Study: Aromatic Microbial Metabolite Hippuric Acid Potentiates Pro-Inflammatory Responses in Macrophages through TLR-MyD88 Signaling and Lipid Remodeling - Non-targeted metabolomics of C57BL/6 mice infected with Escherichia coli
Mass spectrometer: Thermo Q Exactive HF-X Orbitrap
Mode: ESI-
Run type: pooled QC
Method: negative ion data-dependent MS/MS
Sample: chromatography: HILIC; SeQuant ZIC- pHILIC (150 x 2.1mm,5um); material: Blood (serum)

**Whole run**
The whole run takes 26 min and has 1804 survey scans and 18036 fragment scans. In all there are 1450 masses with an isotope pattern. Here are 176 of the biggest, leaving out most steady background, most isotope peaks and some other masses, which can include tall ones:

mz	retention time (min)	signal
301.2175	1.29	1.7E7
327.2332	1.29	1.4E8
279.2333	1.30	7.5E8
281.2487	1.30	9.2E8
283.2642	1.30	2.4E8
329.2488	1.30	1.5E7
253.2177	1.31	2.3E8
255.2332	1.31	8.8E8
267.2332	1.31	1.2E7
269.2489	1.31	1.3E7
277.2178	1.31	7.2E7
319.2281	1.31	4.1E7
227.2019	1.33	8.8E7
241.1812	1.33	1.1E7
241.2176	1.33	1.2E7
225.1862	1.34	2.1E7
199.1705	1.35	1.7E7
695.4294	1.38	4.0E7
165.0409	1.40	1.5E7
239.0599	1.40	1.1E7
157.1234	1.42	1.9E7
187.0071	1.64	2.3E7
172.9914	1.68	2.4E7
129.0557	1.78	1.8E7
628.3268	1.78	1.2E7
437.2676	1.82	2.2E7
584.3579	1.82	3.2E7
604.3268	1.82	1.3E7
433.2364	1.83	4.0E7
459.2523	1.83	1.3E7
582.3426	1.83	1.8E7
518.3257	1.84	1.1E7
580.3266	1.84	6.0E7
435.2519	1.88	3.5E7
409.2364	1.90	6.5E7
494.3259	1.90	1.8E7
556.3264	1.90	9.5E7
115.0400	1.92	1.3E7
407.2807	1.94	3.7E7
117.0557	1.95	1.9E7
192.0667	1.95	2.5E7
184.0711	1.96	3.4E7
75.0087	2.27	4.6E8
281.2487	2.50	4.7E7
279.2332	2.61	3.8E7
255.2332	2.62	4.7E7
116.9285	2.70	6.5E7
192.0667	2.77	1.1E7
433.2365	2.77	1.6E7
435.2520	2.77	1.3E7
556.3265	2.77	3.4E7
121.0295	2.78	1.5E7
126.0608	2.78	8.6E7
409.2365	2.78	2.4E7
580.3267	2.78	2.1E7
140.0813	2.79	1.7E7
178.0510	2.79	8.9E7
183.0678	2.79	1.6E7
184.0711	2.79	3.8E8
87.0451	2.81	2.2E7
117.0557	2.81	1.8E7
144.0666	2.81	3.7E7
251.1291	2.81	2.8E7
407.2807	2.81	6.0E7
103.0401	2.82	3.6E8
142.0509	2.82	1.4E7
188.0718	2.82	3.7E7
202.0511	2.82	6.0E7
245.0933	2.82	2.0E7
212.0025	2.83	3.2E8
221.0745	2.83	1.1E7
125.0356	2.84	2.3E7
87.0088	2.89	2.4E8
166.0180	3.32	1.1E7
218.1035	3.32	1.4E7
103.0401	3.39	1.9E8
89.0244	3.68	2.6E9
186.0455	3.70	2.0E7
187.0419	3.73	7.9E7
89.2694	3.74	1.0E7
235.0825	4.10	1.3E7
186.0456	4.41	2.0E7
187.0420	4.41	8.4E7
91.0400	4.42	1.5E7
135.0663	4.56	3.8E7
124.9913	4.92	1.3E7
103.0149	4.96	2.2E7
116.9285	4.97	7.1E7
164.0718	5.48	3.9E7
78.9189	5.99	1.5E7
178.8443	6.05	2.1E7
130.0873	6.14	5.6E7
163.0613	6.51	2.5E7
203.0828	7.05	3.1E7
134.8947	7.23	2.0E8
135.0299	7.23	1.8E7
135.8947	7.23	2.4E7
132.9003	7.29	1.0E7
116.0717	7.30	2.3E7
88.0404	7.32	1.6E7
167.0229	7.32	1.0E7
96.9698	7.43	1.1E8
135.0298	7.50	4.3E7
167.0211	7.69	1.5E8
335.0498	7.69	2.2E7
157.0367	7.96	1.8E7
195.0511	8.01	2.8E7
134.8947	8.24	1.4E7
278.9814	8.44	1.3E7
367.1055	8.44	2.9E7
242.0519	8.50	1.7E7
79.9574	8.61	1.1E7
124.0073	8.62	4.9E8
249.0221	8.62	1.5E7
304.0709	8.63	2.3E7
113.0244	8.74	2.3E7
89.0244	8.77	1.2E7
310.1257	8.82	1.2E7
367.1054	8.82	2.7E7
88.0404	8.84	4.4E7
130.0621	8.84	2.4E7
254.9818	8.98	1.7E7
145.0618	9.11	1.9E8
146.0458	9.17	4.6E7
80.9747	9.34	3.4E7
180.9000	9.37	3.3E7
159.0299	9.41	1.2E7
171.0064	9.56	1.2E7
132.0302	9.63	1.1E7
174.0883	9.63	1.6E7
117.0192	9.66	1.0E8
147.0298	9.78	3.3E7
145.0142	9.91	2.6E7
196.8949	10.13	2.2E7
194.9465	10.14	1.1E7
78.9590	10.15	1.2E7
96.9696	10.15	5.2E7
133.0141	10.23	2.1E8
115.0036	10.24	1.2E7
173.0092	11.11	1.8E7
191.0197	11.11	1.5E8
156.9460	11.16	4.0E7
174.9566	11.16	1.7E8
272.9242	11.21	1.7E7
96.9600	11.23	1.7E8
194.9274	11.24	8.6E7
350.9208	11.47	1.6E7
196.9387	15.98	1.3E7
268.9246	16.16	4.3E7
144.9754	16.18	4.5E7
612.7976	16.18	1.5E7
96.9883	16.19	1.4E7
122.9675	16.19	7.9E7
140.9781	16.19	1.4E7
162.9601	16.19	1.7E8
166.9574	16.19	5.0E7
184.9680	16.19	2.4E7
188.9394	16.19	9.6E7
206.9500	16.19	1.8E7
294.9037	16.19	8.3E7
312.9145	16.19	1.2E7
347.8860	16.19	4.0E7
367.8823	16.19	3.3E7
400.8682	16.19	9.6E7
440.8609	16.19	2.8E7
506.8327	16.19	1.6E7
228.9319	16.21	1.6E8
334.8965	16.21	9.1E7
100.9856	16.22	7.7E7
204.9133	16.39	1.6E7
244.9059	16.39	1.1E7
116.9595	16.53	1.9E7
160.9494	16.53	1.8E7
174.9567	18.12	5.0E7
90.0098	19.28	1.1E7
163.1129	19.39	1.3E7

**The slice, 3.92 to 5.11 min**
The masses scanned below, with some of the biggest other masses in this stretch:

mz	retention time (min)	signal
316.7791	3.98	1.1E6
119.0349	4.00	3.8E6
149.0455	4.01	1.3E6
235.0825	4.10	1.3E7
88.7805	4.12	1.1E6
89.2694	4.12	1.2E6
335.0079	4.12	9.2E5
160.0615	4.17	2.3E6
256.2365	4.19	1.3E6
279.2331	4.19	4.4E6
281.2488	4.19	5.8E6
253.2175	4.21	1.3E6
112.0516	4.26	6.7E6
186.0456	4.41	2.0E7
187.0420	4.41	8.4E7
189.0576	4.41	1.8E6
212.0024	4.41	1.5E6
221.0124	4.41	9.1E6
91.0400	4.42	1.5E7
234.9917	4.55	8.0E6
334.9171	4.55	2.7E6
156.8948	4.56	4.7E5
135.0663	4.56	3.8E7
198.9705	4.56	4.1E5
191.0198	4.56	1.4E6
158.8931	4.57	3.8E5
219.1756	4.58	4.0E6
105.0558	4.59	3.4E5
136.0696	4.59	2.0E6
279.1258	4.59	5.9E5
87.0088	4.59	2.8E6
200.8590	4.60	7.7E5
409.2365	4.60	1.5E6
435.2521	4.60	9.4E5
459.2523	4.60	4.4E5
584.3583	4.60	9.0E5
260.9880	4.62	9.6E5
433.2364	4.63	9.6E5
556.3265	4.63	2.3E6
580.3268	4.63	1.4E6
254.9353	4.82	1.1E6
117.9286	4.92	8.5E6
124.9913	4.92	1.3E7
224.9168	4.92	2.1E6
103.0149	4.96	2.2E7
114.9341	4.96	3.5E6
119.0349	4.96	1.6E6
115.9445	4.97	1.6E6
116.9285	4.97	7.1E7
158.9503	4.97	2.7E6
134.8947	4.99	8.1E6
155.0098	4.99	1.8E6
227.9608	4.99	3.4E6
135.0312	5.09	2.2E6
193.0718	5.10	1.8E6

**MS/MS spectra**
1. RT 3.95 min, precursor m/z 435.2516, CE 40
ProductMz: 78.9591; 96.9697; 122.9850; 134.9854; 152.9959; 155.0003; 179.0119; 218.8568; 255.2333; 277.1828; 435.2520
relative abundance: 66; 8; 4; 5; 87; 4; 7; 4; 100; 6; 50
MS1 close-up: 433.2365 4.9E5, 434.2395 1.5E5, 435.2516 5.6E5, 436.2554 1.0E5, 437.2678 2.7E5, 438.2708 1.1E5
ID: C21H40O7P-; most likely C21H41O7P as [M-H]-. No structure assigned. Confidence 0.98. Likely class: Glycerophospholipids.
Peak assignments:
- 78.9591 O3P-
- 96.9697 H2O4P-
- 122.9850 C2H4O4P-
- 134.9854 C3H4O4P-
- 152.9959 C3H6O5P-
- 179.0119 C5H8O5P-
- 255.2333 C16H31O2-
- 435.2520 C21H40O7P- (precursor)

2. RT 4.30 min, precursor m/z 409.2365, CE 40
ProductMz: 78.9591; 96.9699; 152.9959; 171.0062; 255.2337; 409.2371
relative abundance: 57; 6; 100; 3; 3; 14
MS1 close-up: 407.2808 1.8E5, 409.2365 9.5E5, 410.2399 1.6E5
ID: Ion formula C19H38O7P-; adduct and structure open. Confidence 1.00. Likely class: Glycerophospholipids.
Peak assignments:
- 78.9591 O3P-
- 96.9699 H2O4P-
- 152.9959 C3H6O5P-
- 409.2371 C19H38O7P- (precursor)

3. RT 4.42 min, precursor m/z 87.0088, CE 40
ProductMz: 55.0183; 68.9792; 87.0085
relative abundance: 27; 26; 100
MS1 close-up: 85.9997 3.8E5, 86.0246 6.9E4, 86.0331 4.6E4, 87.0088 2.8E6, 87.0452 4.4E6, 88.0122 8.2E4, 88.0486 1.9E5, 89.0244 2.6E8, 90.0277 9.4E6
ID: Ion formula C3H3O3-; adduct and structure open. Possibly formed in the source. The spectrum may be mixed.

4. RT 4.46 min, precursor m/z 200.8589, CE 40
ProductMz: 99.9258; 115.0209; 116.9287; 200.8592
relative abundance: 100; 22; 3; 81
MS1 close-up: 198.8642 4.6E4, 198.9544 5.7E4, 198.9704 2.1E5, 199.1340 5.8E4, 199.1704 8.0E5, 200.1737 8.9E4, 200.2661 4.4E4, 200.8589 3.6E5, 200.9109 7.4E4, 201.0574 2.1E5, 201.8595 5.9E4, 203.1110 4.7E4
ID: Likely inorganic or metal-containing ion. Confidence 0.65.

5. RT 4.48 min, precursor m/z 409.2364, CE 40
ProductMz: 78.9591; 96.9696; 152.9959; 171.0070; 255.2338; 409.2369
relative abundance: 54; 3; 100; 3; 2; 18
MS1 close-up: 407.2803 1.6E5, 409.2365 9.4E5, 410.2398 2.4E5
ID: Ion formula C19H38O7P-; adduct and structure open. Confidence 1.00. Likely class: Glycerophospholipids.
Peak assignments:
- 78.9591 O3P-
- 152.9959 C3H6O5P-
- 409.2369 C19H38O7P- (precursor)

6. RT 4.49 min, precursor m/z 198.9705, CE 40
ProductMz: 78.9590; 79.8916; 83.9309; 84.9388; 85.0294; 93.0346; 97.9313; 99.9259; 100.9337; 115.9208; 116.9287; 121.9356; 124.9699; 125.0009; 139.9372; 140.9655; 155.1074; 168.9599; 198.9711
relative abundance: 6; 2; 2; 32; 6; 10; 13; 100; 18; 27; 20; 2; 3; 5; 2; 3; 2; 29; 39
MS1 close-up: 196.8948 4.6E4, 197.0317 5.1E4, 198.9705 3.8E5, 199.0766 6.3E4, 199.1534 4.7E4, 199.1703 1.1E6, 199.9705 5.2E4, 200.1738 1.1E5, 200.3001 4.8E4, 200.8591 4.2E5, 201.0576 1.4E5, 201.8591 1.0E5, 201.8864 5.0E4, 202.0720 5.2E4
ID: Likely inorganic or metal-containing ion. Confidence 0.80. The spectrum may be mixed.

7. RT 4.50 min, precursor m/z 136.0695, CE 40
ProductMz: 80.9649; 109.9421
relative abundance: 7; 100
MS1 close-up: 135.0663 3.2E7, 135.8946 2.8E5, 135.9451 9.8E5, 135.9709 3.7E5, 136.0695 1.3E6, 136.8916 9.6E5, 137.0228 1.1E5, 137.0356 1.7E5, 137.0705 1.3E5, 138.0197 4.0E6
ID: Tentative composition C5H11O4-. What was isolated is the M+1 isotope of that ion. The spectrum may be mixed.

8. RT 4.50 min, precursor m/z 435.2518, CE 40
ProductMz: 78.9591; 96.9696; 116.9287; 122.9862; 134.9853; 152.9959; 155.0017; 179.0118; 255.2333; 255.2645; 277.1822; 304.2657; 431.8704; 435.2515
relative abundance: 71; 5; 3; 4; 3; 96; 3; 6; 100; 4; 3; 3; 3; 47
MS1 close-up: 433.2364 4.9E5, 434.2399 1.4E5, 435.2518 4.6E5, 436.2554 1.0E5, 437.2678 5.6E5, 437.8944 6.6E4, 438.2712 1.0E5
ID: Ion formula C21H40O7P-; adduct and structure open. Confidence 1.00. Likely class: Glycerophospholipids.
Peak assignments:
- 78.9591 O3P-
- 96.9696 H2O4P-
- 122.9862 C2H4O4P-
- 152.9959 C3H6O5P-
- 179.0118 C5H8O5P-
- 255.2333 C16H31O2-
- 435.2515 C21H40O7P- (precursor)

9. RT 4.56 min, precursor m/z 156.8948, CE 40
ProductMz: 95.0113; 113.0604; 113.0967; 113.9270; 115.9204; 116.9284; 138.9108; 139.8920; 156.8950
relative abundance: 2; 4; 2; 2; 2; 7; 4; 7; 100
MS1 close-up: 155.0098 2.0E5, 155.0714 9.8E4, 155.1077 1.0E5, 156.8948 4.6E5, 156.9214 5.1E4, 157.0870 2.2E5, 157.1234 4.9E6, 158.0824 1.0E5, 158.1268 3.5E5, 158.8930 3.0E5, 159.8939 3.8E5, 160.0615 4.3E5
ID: Likely inorganic or metal-containing ion. Confidence 0.80. The spectrum may be mixed.

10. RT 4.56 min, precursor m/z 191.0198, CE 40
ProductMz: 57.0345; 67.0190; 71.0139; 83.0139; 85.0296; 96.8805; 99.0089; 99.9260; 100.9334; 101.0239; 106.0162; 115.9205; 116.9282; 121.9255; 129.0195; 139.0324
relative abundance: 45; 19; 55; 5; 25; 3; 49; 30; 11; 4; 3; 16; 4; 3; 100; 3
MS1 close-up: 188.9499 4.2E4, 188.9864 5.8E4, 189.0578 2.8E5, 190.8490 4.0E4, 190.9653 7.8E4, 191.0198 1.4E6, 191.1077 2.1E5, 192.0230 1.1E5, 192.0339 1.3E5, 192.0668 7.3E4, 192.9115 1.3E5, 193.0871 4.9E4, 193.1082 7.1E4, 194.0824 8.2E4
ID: C6H7O7-; most likely C6H8O7 as [M-H]-. No structure assigned. Confidence 1.00.
Peak assignments:
- 57.0345 C3H5O-
- 67.0190 C4H3O-
- 71.0139 C3H3O2-
- 83.0139 C4H3O2-
- 85.0296 C4H5O2-
- 99.0089 C4H3O3-
- 129.0195 C5H5O4-

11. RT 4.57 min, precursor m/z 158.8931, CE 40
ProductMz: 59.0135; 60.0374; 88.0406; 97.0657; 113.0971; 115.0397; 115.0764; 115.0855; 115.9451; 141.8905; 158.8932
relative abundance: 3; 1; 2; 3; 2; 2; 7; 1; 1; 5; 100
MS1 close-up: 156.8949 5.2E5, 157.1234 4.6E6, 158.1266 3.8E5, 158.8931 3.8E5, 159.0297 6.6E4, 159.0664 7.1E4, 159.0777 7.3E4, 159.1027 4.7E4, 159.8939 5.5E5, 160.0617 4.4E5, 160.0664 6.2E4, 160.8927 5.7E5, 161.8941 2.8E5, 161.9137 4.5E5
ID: No confident match or formula.

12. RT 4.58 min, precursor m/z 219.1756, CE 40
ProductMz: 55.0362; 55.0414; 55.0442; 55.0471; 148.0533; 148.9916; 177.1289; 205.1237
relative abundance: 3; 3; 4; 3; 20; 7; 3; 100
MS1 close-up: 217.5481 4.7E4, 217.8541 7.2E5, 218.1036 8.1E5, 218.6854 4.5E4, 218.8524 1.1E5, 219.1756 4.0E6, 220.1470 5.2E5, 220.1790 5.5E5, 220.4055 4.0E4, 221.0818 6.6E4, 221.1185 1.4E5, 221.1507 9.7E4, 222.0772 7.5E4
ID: Tentative composition C15H23O-. Much of the strong signal is not assigned to this ion.

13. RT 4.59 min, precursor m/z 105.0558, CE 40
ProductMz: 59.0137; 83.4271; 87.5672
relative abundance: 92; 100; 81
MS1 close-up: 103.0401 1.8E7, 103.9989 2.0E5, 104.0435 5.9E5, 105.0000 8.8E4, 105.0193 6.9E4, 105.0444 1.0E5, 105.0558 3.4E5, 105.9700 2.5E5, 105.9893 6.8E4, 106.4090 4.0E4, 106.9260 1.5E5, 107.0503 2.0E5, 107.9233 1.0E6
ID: Ion formula C4H9O3-; adduct and structure open. Another ion of the same compound would help confirm this. Much of the strong signal is not assigned to this ion.

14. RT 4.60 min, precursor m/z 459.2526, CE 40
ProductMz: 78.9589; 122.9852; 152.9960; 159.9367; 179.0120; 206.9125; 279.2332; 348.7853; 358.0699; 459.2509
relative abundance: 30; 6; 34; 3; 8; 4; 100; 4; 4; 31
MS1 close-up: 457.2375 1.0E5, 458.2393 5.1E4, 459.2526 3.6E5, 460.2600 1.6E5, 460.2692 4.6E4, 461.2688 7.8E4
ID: Tentative composition C23H40O7P-. Confidence 0.50.
Peak assignments:
- 78.9589 O3P-
- 122.9852 C2H4O4P-
- 152.9960 C3H6O5P-
- 179.0120 C5H8O5P-
- 279.2332 C18H31O2-
- 459.2509 C23H40O7P- (precursor)

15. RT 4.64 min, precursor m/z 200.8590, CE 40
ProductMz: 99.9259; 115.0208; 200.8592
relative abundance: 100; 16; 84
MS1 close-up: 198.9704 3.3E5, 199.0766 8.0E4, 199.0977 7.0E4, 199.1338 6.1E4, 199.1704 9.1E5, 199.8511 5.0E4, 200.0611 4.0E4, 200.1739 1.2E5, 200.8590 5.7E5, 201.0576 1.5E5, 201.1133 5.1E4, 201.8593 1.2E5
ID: Likely inorganic or metal-containing ion. Confidence 0.65.

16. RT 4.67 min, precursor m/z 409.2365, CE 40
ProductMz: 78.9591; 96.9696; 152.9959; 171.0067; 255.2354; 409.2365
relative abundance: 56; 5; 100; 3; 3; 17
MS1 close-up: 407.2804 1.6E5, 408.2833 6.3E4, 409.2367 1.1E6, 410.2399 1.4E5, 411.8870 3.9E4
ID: Ion formula C19H38O7P-; adduct and structure open. Confidence 1.00. Likely class: Glycerophospholipids.
Peak assignments:
- 78.9591 O3P-
- 96.9696 H2O4P-
- 152.9959 C3H6O5P-
- 409.2365 C19H38O7P- (precursor)

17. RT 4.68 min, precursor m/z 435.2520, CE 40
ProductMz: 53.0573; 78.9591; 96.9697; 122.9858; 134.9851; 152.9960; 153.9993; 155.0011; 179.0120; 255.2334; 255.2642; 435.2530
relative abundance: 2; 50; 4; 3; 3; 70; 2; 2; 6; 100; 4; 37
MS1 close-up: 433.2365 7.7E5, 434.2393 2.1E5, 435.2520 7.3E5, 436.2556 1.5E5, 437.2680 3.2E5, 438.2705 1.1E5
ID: Ion formula C21H40O7P-; adduct and structure open. Confidence 1.00.
Peak assignments:
- 78.9591 O3P-
- 152.9960 C3H6O5P-
- 179.0120 C5H8O5P-
- 255.2334 C16H31O2-
- 435.2530 C21H40O7P- (precursor)

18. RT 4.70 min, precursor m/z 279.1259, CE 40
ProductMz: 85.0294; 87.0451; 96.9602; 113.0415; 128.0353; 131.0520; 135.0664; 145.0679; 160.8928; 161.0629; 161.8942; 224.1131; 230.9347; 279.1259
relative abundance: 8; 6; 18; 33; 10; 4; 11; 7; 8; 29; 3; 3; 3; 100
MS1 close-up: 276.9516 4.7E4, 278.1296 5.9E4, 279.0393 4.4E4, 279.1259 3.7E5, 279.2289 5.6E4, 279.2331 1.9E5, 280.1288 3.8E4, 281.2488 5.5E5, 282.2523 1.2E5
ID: No annotation.

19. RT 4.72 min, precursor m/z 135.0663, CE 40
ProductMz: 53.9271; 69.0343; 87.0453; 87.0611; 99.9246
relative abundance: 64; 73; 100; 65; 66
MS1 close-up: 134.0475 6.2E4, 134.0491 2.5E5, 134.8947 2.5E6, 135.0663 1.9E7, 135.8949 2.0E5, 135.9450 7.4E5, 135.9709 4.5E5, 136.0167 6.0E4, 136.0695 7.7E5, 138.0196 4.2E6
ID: C5H11O4-; most likely C5H12O4 as [M-H]-. No structure assigned.

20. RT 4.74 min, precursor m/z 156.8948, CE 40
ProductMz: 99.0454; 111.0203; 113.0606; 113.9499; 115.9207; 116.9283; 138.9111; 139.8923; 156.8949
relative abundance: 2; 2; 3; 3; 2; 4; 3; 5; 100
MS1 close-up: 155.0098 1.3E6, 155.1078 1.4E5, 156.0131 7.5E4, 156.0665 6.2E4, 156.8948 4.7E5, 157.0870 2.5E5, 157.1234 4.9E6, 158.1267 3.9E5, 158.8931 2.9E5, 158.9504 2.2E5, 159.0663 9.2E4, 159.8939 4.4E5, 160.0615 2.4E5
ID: Likely inorganic or metal-containing ion. Confidence 0.80. The spectrum may be mixed.

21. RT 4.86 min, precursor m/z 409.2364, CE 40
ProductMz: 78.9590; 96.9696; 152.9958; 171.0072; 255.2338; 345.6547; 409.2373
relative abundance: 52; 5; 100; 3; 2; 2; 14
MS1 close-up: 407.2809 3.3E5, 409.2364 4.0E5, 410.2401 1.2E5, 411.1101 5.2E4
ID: Ion formula C19H38O7P-; adduct and structure open. Confidence 1.00. Likely class: Glycerophospholipids.
Peak assignments:
- 78.9590 O3P-
- 96.9696 H2O4P-
- 152.9958 C3H6O5P-
- 409.2373 C19H38O7P- (precursor)

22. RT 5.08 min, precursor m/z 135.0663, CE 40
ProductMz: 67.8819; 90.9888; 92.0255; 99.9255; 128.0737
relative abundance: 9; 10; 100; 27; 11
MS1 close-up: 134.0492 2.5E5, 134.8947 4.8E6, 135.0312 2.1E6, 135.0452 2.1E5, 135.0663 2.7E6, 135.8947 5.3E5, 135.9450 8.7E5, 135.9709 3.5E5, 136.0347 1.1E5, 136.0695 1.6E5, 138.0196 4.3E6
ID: Tentative composition C5H11O4-. The spectrum may be mixed.

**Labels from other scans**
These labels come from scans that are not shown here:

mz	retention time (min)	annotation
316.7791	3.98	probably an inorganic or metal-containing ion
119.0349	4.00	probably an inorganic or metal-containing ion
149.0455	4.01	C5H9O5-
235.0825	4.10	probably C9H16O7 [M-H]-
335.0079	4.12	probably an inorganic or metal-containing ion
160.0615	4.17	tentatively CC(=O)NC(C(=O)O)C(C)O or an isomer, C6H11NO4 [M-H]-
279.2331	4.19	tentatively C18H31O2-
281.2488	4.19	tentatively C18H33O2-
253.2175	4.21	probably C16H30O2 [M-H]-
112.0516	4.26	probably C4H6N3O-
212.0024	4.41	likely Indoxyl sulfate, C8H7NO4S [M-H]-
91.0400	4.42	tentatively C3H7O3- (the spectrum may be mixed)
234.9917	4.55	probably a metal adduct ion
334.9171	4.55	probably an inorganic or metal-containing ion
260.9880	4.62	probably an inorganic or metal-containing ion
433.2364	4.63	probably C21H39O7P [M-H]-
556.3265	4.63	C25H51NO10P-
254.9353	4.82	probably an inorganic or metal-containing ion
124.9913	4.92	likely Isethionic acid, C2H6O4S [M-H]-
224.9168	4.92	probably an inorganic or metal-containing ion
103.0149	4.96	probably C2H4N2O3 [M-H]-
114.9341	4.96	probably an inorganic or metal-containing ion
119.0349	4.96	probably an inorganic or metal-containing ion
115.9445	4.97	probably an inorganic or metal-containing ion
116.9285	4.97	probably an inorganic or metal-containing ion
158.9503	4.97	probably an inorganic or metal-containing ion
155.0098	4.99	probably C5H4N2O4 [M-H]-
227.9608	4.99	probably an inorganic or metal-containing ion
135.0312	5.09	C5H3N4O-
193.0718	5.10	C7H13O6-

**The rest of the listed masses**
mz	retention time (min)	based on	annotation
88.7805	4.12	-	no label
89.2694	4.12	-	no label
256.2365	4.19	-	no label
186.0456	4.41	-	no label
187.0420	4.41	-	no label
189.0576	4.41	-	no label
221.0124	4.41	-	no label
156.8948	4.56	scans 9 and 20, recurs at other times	probably an inorganic or metal-containing ion (perhaps background, or a peak's tail)
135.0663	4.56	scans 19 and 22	probably C5H12O4 [M-H]-
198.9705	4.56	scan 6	probably an inorganic or metal-containing ion
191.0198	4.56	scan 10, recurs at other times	probably C6H8O7 [M-H]- (perhaps background, or a peak's tail)
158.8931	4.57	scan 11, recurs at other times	no label (perhaps background, or a peak's tail)
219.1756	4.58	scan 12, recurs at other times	tentatively C15H23O- (the spectrum may be mixed) (perhaps background, or a peak's tail)
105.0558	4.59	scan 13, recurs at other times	probably C4H9O3- (the spectrum may be mixed) (perhaps background, or a peak's tail)
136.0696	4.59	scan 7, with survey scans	probably an isotope peak of 135.0663
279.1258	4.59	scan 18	no label
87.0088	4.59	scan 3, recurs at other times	probably C3H3O3- (the spectrum may be mixed) (perhaps background, or a peak's tail)
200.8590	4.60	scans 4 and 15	probably an inorganic or metal-containing ion
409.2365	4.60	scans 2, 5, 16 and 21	C19H38O7P-
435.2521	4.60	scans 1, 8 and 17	probably C21H41O7P [M-H]-
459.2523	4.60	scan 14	tentatively C23H40O7P-
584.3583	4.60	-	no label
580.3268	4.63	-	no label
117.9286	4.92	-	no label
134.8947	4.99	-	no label